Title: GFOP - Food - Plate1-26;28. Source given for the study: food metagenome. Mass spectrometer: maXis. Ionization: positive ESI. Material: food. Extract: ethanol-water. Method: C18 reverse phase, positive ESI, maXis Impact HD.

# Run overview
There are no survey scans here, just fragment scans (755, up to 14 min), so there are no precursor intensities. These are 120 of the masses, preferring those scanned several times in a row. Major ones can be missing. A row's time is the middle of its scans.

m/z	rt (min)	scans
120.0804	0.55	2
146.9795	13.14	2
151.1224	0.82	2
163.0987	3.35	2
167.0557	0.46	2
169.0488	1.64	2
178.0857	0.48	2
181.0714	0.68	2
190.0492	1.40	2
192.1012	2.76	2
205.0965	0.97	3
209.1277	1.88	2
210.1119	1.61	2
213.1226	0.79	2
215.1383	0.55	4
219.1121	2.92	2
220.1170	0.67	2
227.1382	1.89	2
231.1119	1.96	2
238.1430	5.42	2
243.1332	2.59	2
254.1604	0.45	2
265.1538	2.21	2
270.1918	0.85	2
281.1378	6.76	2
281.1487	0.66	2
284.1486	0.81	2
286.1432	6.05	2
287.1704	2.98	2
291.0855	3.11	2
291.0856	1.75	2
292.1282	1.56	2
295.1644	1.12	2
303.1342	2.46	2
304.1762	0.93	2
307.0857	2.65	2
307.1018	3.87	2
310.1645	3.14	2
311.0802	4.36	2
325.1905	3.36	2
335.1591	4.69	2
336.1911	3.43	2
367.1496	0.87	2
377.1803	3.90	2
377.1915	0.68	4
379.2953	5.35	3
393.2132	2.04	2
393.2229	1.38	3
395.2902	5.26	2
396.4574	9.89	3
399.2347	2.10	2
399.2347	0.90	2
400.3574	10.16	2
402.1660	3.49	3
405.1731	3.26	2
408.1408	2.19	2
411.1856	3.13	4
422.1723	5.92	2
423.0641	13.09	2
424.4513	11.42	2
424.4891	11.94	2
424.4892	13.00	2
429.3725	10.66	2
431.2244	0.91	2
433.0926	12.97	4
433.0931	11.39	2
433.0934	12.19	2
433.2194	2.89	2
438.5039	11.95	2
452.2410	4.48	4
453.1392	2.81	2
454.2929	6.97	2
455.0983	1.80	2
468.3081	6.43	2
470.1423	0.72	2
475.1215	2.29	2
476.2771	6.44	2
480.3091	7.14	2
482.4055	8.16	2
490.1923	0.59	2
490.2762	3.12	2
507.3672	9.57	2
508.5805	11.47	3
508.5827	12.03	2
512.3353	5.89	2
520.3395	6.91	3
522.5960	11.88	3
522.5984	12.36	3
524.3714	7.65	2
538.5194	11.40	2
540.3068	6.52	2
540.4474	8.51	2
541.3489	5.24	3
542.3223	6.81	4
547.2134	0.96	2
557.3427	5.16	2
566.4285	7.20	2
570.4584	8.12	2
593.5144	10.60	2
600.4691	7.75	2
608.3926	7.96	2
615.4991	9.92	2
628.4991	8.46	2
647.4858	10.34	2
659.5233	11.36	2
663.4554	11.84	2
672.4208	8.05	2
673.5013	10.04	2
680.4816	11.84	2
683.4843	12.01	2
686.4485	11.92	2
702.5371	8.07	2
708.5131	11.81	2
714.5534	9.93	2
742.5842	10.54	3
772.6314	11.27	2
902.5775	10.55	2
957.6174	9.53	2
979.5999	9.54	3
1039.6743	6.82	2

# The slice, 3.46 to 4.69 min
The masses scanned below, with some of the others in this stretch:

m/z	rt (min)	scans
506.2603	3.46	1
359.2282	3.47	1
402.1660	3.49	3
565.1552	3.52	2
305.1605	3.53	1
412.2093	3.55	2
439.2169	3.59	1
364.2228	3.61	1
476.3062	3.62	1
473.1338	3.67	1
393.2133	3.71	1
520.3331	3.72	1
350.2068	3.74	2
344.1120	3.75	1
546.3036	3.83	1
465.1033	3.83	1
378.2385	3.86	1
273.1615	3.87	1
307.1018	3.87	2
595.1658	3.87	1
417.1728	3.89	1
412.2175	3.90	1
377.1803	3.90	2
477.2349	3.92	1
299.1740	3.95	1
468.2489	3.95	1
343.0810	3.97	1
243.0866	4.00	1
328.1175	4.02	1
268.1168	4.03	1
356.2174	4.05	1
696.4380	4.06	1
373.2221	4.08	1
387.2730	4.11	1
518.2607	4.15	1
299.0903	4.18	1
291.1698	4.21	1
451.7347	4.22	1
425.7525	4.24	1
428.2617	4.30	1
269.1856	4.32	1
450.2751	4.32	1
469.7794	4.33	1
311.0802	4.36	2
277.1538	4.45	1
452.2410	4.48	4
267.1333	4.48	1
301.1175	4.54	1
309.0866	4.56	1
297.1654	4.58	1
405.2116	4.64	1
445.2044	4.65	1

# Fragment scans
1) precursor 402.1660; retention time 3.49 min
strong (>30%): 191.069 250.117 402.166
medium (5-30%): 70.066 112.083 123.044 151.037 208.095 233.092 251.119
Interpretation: C20H24N3O6+; most likely C20H23N3O6 as [M+H]+. No structure assigned. (p = 0.77).
Assigned peaks:
- 402.166 = C20H24N3O6+ precursor
- 250.117 = C12H16N3O3+
- 233.092 = C12H13N2O3+
- 208.095 = C11H14NO3+
- 191.069 = C11H11O3+
- 123.044 = C7H7O2+
- 70.066 = C4H8N+

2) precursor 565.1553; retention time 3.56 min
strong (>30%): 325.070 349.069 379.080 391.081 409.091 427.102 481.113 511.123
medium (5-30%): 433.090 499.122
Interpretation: Ion formula C26H29O14+; adduct and structure open. (p = 1.00). Class: Flavonoids.
Assigned peaks:
- 511.123 = C26H23O11+
- 499.122 = C25H23O11+
- 481.113 = C25H21O10+
- 433.090 = C24H17O8+
- 427.102 = C22H19O9+
- 325.070 = C18H13O6+

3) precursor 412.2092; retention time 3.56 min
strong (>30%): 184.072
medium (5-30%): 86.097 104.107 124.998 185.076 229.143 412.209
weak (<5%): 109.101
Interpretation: A weak lead: LPC 9:1;O, C17H34NO8P, [M+H]+. (p = 0.50).
Assigned peaks:
- 412.209 = C17H35NO8P+ precursor
- 229.143 = C12H21O4+
- 184.072 = C5H15NO4P+
- 124.998 = C2H6O4P+
- 109.101 = C8H13+
- 104.107 = C5H14NO+
- 86.097 = C5H12N+

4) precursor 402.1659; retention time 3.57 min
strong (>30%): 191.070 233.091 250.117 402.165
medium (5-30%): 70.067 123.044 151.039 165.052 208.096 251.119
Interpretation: C20H24N3O6+; most likely C20H23N3O6 as [M+H]+. No structure assigned. (p = 0.78).
Assigned peaks:
- 402.165 = C20H24N3O6+ precursor
- 250.117 = C12H16N3O3+
- 233.091 = C12H13N2O3+
- 208.096 = C11H14NO3+
- 191.070 = C11H11O3+
- 151.039 = C8H7O3+
- 123.044 = C7H7O2+

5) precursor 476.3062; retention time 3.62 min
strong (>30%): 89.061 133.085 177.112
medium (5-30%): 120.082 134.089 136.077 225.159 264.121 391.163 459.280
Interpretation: Likely decaethylene glycol, OCCOCCOCCOCCOCCOCCOCCOCCOCCOCCO (C20H42O11, [M+NH4]+). (p = 0.81).
Assigned peaks:
- 459.280 = C20H43O11+
- 177.112 = C8H17O4+
- 133.085 = C6H13O3+
- 89.061 = C4H9O2+
Possible structures for C20H42O11 [M+NH4]+ (probability):
- decaethylene glycol, OCCOCCOCCOCCOCCOCCOCCOCCOCCOCCO (81%)
- none of these (19%)

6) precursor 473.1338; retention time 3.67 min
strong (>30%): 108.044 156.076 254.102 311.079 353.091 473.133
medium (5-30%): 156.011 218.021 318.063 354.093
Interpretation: C18H25N4O9S+; most likely C18H24N4O9S as [M+H]+. No structure assigned. (p = 1.00).
Assigned peaks:
- 473.133 = C18H25N4O9S+ precursor
- 318.063 = C12H16NO7S+
- 311.079 = C12H15N4O4S+
- 254.102 = C12H16NO5+
- 156.076 = C6H10N3O2+
- 156.011 = C6H6NO2S+
- 108.044 = C6H6NO+
Possible structures for C18H24N4O9S [M+H]+ (probability):
- COc1cc(NS(=O)(=O)c2ccc(NC3OC(CO)C(O)C(O)C3O)cc2)nc(OC)n1 (in silico) (18%)
- none of these (82%)

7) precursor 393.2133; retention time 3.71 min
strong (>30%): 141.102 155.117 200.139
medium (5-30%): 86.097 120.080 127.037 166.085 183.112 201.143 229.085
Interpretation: C19H29N4O5+; most likely C19H28N4O5 as [M+H]+. No structure assigned. (p = 0.96). Class: Polypeptides.
Assigned peaks:
- 229.085 = C14H13O3+
- 200.139 = C9H18N3O2+
- 183.112 = C9H15N2O2+
- 166.085 = C9H12NO2+
- 155.117 = C8H15N2O+
- 141.102 = C7H13N2O+
- 120.080 = C8H10N+
- 86.097 = C5H12N+
Possible structures for C19H28N4O5 [M+H]+ (probability):
- Asn-Ile-Phe, CCC(C)C(NC(=O)C(N)CC(N)=O)C(=O)NC(Cc1ccccc1)C(=O)O (6%)
- Asn-Leu-Phe, CC(C)CC(NC(=O)C(N)CC(N)=O)C(=O)NC(Cc1ccccc1)C(=O)O (5%)
- none of these (89%)

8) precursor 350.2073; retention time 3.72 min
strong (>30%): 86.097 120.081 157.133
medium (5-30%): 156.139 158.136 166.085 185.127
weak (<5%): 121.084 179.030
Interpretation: Likely Ile-Ala-Phe, CCC(C)C(N)C(=O)NC(C)C(=O)NC(Cc1ccccc1)C(=O)O or a close isomer (C18H27N3O4, [M+H]+). (p = 0.71). Class: Polypeptides.
Assigned peaks:
- 185.127 = C9H17N2O2+
- 166.085 = C9H12NO2+
- 157.133 = C8H17N2O+
- 156.139 = C9H18NO+
- 120.081 = C8H10N+
- 86.097 = C5H12N+

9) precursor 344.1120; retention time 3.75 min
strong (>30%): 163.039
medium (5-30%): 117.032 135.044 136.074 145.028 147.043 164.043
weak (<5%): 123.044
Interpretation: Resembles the [M+H]+ spectrum of Clovamide (O=C(C=Cc1ccc(O)c(O)c1)NC(Cc1ccc(O)c(O)c1)C(=O)O, m/z 360.1078); the precursor differs by -O. So [M+H]+ of C18H17NO6. Most simply one oxygen fewer (a deoxy form), position undetermined. The link is tentative.
Assigned peaks:
- 163.039 = C9H7O3+
- 147.043 = C9H7O2+
- 145.028 = C9H5O2+
- 136.074 = C8H10NO+
- 135.044 = C8H7O2+
- 123.044 = C7H7O2+
- 117.032 = C8H5O+

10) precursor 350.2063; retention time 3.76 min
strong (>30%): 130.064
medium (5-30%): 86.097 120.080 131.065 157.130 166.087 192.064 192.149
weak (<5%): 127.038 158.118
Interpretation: Tentatively Ile-Ala-Phe, CCC(C)C(N)C(=O)NC(C)C(=O)NC(Cc1ccccc1)C(=O)O or a related isomer (C18H27N3O4, [M+H]+). (p = 0.68). Class: Polypeptides. A better scan would help confirm this.
Assigned peaks:
- 192.149 = C11H18N3+
- 192.064 = C10H10NO3+
- 158.118 = C8H16NO2+
- 130.064 = C9H8N+
- 127.038 = C6H7O3+
- 120.080 = C8H10N+
- 86.097 = C5H12N+

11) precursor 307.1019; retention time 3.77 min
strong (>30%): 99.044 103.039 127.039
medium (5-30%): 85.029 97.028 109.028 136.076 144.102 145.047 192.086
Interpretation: Ion formula C12H19O9+; adduct and structure open. (p = 1.00).
Assigned peaks:
- 127.039 = C6H7O3+
- 109.028 = C6H5O2+
- 103.039 = C4H7O3+
- 99.044 = C5H7O2+
- 97.028 = C5H5O2+
- 85.029 = C4H5O2+

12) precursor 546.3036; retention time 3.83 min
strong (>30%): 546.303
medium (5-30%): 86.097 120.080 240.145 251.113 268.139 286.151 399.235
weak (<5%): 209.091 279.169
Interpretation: C26H40N7O6+; most likely C26H39N7O6 as [M+H]+. No structure assigned. (p = 0.97). Class: Polypeptides.
Assigned peaks:
- 546.303 = C26H40N7O6+ precursor
- 286.151 = C11H20N5O4+
- 279.169 = C15H23N2O3+
- 268.139 = C11H18N5O3+
- 251.113 = C11H15N4O3+
- 209.091 = C10H13N2O3+
- 120.080 = C8H10N+
- 86.097 = C5H12N+
Possible structures for C26H39N7O6 [M+H]+ (probability):
- CC(C)CC(NC(=O)C(CCCNC(=N)N)NC(=O)C1CCC(=O)N1)C(=O)NC(Cc1ccccc1)C(=O)O (in silico) (9%)
- CCC(C)C(NC(=O)C(CCCNC(=N)N)NC(=O)C1CCC(=O)N1)C(=O)NC(Cc1ccccc1)C(=O)O (in silico) (8%)
- none of these (83%)

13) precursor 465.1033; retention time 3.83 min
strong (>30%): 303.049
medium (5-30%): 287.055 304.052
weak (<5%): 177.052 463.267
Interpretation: Ion formula C21H21O12+; adduct and structure open. (p = 1.00). Class: Flavonoids.
Assigned peaks:
- 303.049 = C15H11O7+
- 287.055 = C15H11O6+

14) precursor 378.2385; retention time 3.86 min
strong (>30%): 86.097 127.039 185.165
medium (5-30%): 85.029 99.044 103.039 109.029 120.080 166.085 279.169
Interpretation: Tentative composition C20H32N3O4+. (p = 0.56).
Assigned peaks:
- 279.169 = C15H23N2O3+
- 185.165 = C10H21N2O+
- 166.085 = C9H12NO2+
- 127.039 = C6H7O3+
- 120.080 = C8H10N+
- 109.029 = C6H5O2+
- 103.039 = C4H7O3+
- 99.044 = C5H7O2+
- 86.097 = C5H12N+
- 85.029 = C4H5O2+
Possible structures for C20H31N3O4 [M+H]+ (probability):
- Leu-Val-Phe, CC(C)CC(N)C(=O)NC(C(=O)NC(Cc1ccccc1)C(=O)O)C(C)C (20%)
- Val-Ile-Phe, CCC(C)C(NC(=O)C(N)C(C)C)C(=O)NC(Cc1ccccc1)C(=O)O (9%)
- Ile-Val-Phe, CCC(C)C(N)C(=O)NC(C(=O)NC(Cc1ccccc1)C(=O)O)C(C)C (6%)
- Val-Leu-Phe, CC(C)CC(NC(=O)C(N)C(C)C)C(=O)NC(Cc1ccccc1)C(=O)O (5%)
- none of these (60%)

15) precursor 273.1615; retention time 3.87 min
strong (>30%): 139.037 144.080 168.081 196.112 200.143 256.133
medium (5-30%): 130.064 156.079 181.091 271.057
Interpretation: C16H21N2O2+; most likely C16H20N2O2 as [M+H]+. No structure assigned. (p = 0.97).
Assigned peaks:
- 256.133 = C16H18NO2+
- 200.143 = C14H18N+
- 196.112 = C14H14N+
- 168.081 = C12H10N+
- 156.079 = C11H10N+
- 144.080 = C10H10N+
- 130.064 = C9H8N+
Possible structures for C16H20N2O2 [M+H]+ (probability):
- CC(C)CC1NC(C(=O)O)Cc2c1[nH]c1ccccc21 (25%)
- CCCCC1NC(C(=O)O)Cc2c1[nH]c1ccccc21 (6%)
- CC(C)=CCc1[nH]c2ccccc2c1CC(N)C(=O)O (4%)
- none of these (65%)

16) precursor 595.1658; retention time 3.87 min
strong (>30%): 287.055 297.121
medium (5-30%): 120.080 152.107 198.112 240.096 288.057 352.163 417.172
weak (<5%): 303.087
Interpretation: Tentative composition C27H31O15+. (p = 0.90). Class: Flavonoids.
Assigned peaks:
- 303.087 = C16H15O6+
- 287.055 = C15H11O6+

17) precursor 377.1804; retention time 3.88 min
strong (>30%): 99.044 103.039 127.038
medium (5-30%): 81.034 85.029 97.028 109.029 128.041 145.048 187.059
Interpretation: Ion formula C17H29O9+; adduct and structure open. (p = 0.93).
Assigned peaks:
- 187.059 = C8H11O5+
- 145.048 = C6H9O4+
- 127.038 = C6H7O3+
- 109.029 = C6H5O2+
- 103.039 = C4H7O3+
- 99.044 = C5H7O2+
- 97.028 = C5H5O2+
- 85.029 = C4H5O2+
- 81.034 = C5H5O+
Possible structures for C17H30O10 [M+H-H2O]+ (probability):
- CCCC(C)OC1OC(COC(=O)CC(C)(O)CC(=O)O)C(O)C(O)C1O (11%)
- none of these (89%)

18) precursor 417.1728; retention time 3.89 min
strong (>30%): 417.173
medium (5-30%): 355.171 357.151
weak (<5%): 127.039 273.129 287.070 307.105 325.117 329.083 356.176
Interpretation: Tentatively CCCC(C)OC1OC(COC(=O)CC(C)(O)CC(=O)O)C(O)C(O)C1O or a related isomer (C17H30O10, [M+Na]+). (p = 0.58).
Assigned peaks:
- 417.173 = C17H30NaO10+ precursor
- 357.151 = C15H26NaO8+
- 355.171 = C16H28NaO7+
- 329.083 = C12H18NaO9+
- 273.129 = C11H22NaO6+
- 127.039 = C6H7O3+

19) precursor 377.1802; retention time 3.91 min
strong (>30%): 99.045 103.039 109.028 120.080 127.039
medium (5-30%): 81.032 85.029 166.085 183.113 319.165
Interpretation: Fragments with one fitting formula: 120.080 C8H10N+, 103.039 C4H7O3+, 99.045 C5H7O2+, 85.029 C4H5O2+.

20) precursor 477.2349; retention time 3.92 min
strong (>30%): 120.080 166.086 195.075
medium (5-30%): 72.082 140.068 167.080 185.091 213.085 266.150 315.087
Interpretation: Fragments with one fitting formula: 120.080 C8H10N+, 72.082 C4H10N+.

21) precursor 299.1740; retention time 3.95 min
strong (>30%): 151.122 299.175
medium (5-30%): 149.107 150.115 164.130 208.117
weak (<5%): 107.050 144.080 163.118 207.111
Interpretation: Ranked ion formulas (unconfirmed): C18H23N2O2+, score 0.48. Fragments with one fitting formula: 144.080 C10H10N+.

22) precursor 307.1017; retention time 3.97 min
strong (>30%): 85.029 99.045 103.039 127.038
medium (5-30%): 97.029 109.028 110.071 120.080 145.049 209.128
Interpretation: Losses from the precursor: C6H10O5 to 145.049, C6H12O6 to 127.038. Fragments with one fitting formula: 103.039 C4H7O3+, 85.029 C4H5O2+.

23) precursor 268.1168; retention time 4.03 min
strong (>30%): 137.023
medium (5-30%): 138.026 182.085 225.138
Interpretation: Tentative composition C13H18NO5+. (p = 0.69).
Assigned peaks:
- 137.023 = C7H5O3+

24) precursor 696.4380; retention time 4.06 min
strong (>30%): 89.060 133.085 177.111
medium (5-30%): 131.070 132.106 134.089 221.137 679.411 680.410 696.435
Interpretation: Likely HO-PEG15-OH, OCCOCCOCCOCCOCCOCCOCCOCCOCCOCCOCCOCCOCCOCCOCCO (C30H62O16, [M+NH4]+). (p = 0.74). Class: Organooxygen compounds.
Assigned peaks:
- 696.435 = C30H66NO16+ precursor
- 680.410 = C29H62NO16+
- 679.411 = C30H63O16+
- 221.137 = C10H21O5+
- 177.111 = C8H17O4+
- 133.085 = C6H13O3+
- 131.070 = C6H11O3+
- 89.060 = C4H9O2+
Possible structures for C30H62O16 [M+NH4]+ (probability):
- HO-PEG15-OH, OCCOCCOCCOCCOCCOCCOCCOCCOCCOCCOCCOCCOCCOCCOCCO (74%)
- none of these (26%)

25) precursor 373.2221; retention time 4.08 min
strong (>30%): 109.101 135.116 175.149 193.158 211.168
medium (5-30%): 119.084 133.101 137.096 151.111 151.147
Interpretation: C19H33O7+; most likely C19H32O7 as [M+H]+. No structure assigned. (p = 0.97). Class: Fatty Acyls.
Assigned peaks:
- 211.168 = C13H23O2+
- 193.158 = C13H21O+
- 175.149 = C13H19+
- 151.147 = C11H19+
- 151.111 = C10H15O+
- 137.096 = C9H13O+
- 135.116 = C10H15+
- 133.101 = C10H13+
- 109.101 = C8H13+
Possible structures for C19H32O7 [M+H]+ (probability):
- CC1=CC(=O)CC(C)(C)C1CCC(C)OC1OC(CO)C(O)C(O)C1O (12%)
- none of these (88%)

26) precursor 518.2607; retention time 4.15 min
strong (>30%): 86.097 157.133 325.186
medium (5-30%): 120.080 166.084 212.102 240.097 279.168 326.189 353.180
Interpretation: C25H36N5O7+; most likely C25H35N5O7 as [M+H]+. No structure assigned. (p = 0.87). Class: Polypeptides.
Assigned peaks:
- 353.180 = C16H25N4O5+
- 325.186 = C15H25N4O4+
- 279.168 = C15H23N2O3+
- 240.097 = C10H14N3O4+
- 212.102 = C9H14N3O3+
- 157.133 = C8H17N2O+
- 120.080 = C8H10N+
- 86.097 = C5H12N+

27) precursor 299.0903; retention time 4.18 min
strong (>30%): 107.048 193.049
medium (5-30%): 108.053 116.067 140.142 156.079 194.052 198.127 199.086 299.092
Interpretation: Tentative composition C17H15O5+. Another ion of the same compound would help confirm this. (p = 0.57).
Assigned peaks:
- 299.092 = C17H15O5+ precursor
- 193.049 = C10H9O4+
- 107.048 = C7H7O+

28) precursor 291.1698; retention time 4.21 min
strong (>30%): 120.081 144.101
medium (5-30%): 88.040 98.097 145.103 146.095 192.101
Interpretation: C16H23N2O3+; most likely C16H22N2O3 as [M+H]+. No structure assigned. (p = 0.87).
Assigned peaks:
- 192.101 = C11H14NO2+
- 146.095 = C10H12N+
- 144.101 = C7H14NO2+
- 120.081 = C8H10N+
- 98.097 = C6H12N+
- 88.040 = C3H6NO2+

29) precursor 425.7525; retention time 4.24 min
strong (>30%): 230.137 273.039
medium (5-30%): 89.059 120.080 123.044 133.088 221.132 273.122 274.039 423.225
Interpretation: Fragments with one fitting formula: 120.080 C8H10N+, 89.059 C4H9O2+.

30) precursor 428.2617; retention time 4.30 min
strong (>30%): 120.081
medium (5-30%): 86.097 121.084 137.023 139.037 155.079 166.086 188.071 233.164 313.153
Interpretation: Fragments with one fitting formula: 120.081 C8H10N+, 86.097 C5H12N+.

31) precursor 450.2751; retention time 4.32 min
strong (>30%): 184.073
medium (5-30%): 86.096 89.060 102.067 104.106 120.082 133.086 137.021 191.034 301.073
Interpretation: Fragments with one fitting formula: 120.082 C8H10N+, 104.106 C5H14NO+, 89.060 C4H9O2+, 86.096 C5H12N+.

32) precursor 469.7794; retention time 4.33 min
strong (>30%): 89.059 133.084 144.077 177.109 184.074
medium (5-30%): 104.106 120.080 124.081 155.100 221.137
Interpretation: Fragments with one fitting formula: 104.106 C5H14NO+, 89.059 C4H9O2+.

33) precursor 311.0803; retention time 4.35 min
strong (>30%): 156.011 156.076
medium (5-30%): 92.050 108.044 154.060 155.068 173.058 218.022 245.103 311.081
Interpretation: Likely Sulfadimethoxine, COc1cc(NS(=O)(=O)c2ccc(N)cc2)nc(OC)n1 (C12H14N4O4S, [M+H]+). (p = 0.79). Class: Benzene and substituted derivatives.
Assigned peaks:
- 311.081 = C12H15N4O4S+ precursor
- 245.103 = C12H13N4O2+
- 218.022 = C6H8N3O4S+
- 156.076 = C6H10N3O2+
- 156.011 = C6H6NO2S+
- 154.060 = C6H8N3O2+
- 108.044 = C6H6NO+
- 92.050 = C6H6N+
Possible structures for C12H14N4O4S [M+H]+ (probability):
- Sulfadimethoxine, COc1cc(NS(=O)(=O)c2ccc(N)cc2)nc(OC)n1 (79%)
- sulphamoprine, COc1cc(OC)nc(NS(=O)(=O)c2ccc(N)cc2)n1 (9%)
- Sulfadoxine, COc1ncnc(NS(=O)(=O)c2ccc(N)cc2)c1OC (5%)
- none of these (7%)

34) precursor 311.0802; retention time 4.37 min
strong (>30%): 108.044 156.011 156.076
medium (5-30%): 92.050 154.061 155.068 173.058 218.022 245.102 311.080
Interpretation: Likely Sulfadimethoxine, COc1cc(NS(=O)(=O)c2ccc(N)cc2)nc(OC)n1 (C12H14N4O4S, [M+H]+). (p = 0.79). Class: Benzene and substituted derivatives.
Assigned peaks:
- 311.080 = C12H15N4O4S+ precursor
- 245.102 = C12H13N4O2+
- 218.022 = C6H8N3O4S+
- 156.076 = C6H10N3O2+
- 156.011 = C6H6NO2S+
- 154.061 = C6H8N3O2+
- 108.044 = C6H6NO+
- 92.050 = C6H6N+
Possible structures for C12H14N4O4S [M+H]+ (probability):
- Sulfadimethoxine, COc1cc(NS(=O)(=O)c2ccc(N)cc2)nc(OC)n1 (79%)
- sulphamoprine, COc1cc(OC)nc(NS(=O)(=O)c2ccc(N)cc2)n1 (9%)
- Sulfadoxine, COc1ncnc(NS(=O)(=O)c2ccc(N)cc2)c1OC (5%)
- none of these (7%)

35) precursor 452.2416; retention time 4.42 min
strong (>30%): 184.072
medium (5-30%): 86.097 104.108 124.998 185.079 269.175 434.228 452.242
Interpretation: A weak lead: LPC 12:2;O, C20H38NO8P, [M+H]+. (p = 0.80).
Assigned peaks:
- 452.242 = C20H39NO8P+ precursor
- 434.228 = C20H37NO7P+
- 269.175 = C15H25O4+
- 185.079 = C9H13O4+
- 184.072 = C5H15NO4P+
- 104.108 = C5H14NO+
- 86.097 = C5H12N+

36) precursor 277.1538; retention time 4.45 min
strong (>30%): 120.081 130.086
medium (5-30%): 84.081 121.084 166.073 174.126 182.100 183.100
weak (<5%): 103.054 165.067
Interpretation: C15H21N2O3+; most likely C15H20N2O3 as [M+H]+. No structure assigned. (p = 0.72). Class: Carboxylic acids and derivatives.
Assigned peaks:
- 183.100 = C10H15O3+
- 174.126 = C12H16N+
- 165.067 = C8H9N2O2+
- 130.086 = C6H12NO2+
- 120.081 = C8H10N+
- 103.054 = C8H7+
- 84.081 = C5H10N+
Possible structures for C15H20N2O3 [M+H]+ (probability):
- NC(Cc1ccccc1)C(=O)N1CCCCC1C(=O)O (6%)
- CC1(C(=O)O)CCCN1C(=O)C(N)Cc1ccccc1 (5%)
- CC(C(=O)O)N1C(=O)C(Cc2ccccc2)NC1(C)C (4%)
- none of these (85%)

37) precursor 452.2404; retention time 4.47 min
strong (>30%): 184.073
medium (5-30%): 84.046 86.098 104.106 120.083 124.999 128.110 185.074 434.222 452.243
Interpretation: A weak lead: LPC 12:2;O, C20H38NO8P, [M+H]+. (p = 0.79).
Assigned peaks:
- 184.073 = C5H15NO4P+
- 124.999 = C2H6O4P+
- 104.106 = C5H14NO+

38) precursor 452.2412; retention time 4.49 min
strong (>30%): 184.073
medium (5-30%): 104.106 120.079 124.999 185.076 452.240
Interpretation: A weak lead: LPC 12:2;O, C20H38NO8P, [M+H]+. (p = 0.80).
Assigned peaks:
- 452.240 = C20H39NO8P+ precursor
- 184.073 = C5H15NO4P+
- 124.999 = C2H6O4P+
- 104.106 = C5H14NO+

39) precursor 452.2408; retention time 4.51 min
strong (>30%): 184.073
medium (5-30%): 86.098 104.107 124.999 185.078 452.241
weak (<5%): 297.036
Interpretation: A weak lead: LPC 12:2;O, C20H38NO8P, [M+H]+. (p = 0.79).
Assigned peaks:
- 452.241 = C20H39NO8P+ precursor
- 184.073 = C5H15NO4P+
- 124.999 = C2H6O4P+
- 104.107 = C5H14NO+

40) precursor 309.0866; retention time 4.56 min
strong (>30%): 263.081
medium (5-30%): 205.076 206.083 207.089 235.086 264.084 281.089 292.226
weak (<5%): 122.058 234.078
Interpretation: Likely Flazin, O=C(O)c1cc2c([nH]c3ccccc32)c(-c2ccc(CO)o2)n1 (C17H12N2O4, [M+H]+). (p = 0.81). Class: Harmala alkaloids.
Assigned peaks:
- 281.089 = C16H13N2O3+
- 263.081 = C16H11N2O2+
- 235.086 = C15H11N2O+
- 205.076 = C14H9N2+
Possible structures for C17H12N2O4 [M+H]+ (probability):
- Flazin, O=C(O)c1cc2c([nH]c3ccccc32)c(-c2ccc(CO)o2)n1 (81%)
- none of these (19%)

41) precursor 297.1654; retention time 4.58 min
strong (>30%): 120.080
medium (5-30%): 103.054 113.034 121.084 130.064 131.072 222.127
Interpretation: Fragments with one fitting formula: 103.054 C8H7+.

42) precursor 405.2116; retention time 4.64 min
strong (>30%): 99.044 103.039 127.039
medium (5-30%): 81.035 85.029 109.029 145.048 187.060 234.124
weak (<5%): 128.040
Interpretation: Tentative composition C19H33O9+. (p = 0.73).
Assigned peaks:
- 187.060 = C8H11O5+
- 145.048 = C6H9O4+
- 127.039 = C6H7O3+
- 109.029 = C6H5O2+
- 103.039 = C4H7O3+
- 99.044 = C5H7O2+
- 85.029 = C4H5O2+

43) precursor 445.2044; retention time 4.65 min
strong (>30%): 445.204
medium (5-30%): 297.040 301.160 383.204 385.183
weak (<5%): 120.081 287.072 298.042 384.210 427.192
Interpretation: Losses from the precursor: H2O to 427.192, C2H4O2 to 385.183. Fragments with one fitting formula: 120.081 C8H10N+.

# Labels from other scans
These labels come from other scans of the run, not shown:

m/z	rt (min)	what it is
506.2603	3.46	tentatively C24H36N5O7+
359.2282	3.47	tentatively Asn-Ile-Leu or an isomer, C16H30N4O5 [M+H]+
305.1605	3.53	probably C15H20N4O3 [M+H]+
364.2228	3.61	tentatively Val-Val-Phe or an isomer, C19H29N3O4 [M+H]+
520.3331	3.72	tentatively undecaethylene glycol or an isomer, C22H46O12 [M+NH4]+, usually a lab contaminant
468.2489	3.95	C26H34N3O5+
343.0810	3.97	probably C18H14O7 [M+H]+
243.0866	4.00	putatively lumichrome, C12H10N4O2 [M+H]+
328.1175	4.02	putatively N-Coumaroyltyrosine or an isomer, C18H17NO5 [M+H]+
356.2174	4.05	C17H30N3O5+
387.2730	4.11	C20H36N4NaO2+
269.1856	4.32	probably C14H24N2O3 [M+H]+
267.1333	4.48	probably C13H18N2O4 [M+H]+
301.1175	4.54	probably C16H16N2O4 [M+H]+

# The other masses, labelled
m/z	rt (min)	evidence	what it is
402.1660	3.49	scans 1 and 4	probably C20H23N3O6 [M+H]+
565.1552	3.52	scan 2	C26H29O14+
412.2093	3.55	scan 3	tentatively LPC 9:1;O, C17H34NO8P [M+H]+
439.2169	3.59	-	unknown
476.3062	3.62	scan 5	likely decaethylene glycol, C20H42O11 [M+NH4]+, usually a lab contaminant
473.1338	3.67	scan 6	probably C18H24N4O9S [M+H]+
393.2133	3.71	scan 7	probably C19H28N4O5 [M+H]+
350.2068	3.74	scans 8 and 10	likely Ile-Ala-Phe or an isomer, C18H27N3O4 [M+H]+
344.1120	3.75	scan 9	probably C18H17NO6 [M+H]+
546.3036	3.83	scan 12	probably C26H39N7O6 [M+H]+
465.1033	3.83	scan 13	C21H21O12+
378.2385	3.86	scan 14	tentatively C20H32N3O4+
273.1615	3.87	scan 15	probably C16H20N2O2 [M+H]+
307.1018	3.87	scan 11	C12H19O9+
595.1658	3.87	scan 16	tentatively C27H31O15+
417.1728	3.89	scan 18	tentatively CCCC(C)OC1OC(COC(=O)CC(C)(O)CC(=O)O)C(O)C(O)C1O or an isomer, C17H30O10 [M+Na]+
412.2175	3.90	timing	probably [M+NH4]+ of the molecule that gives 417.1728 (C17H30O10)
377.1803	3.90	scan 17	C17H29O9+
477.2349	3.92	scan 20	unknown
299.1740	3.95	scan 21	unknown
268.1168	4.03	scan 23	tentatively C13H18NO5+
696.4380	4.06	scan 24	likely HO-PEG15-OH, C30H62O16 [M+NH4]+, usually a lab contaminant
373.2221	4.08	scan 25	probably C19H32O7 [M+H]+
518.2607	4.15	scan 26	probably C25H35N5O7 [M+H]+
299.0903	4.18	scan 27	tentatively C17H15O5+
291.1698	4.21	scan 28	probably C16H22N2O3 [M+H]+
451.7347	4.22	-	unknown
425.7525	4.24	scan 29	unknown
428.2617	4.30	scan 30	unknown
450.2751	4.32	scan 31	unknown
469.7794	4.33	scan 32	unknown
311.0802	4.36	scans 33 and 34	likely Sulfadimethoxine, C12H14N4O4S [M+H]+, often an added standard
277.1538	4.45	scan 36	probably C15H20N2O3 [M+H]+
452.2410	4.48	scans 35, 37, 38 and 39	tentatively LPC 12:2;O, C20H38NO8P [M+H]+
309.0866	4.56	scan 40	likely Flazin, C17H12N2O4 [M+H]+
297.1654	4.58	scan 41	unknown
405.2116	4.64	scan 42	tentatively C19H33O9+
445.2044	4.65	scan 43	unknown

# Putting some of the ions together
- At 3.89 min, 2 masses probably come from one molecule, tentatively CCCC(C)OC1OC(COC(=O)CC(C)(O)CC(=O)O)C(O)C(O)C1O or an isomer (C17H30O10): 417.1728 [M+Na]+ and 412.2175 [M+NH4]+.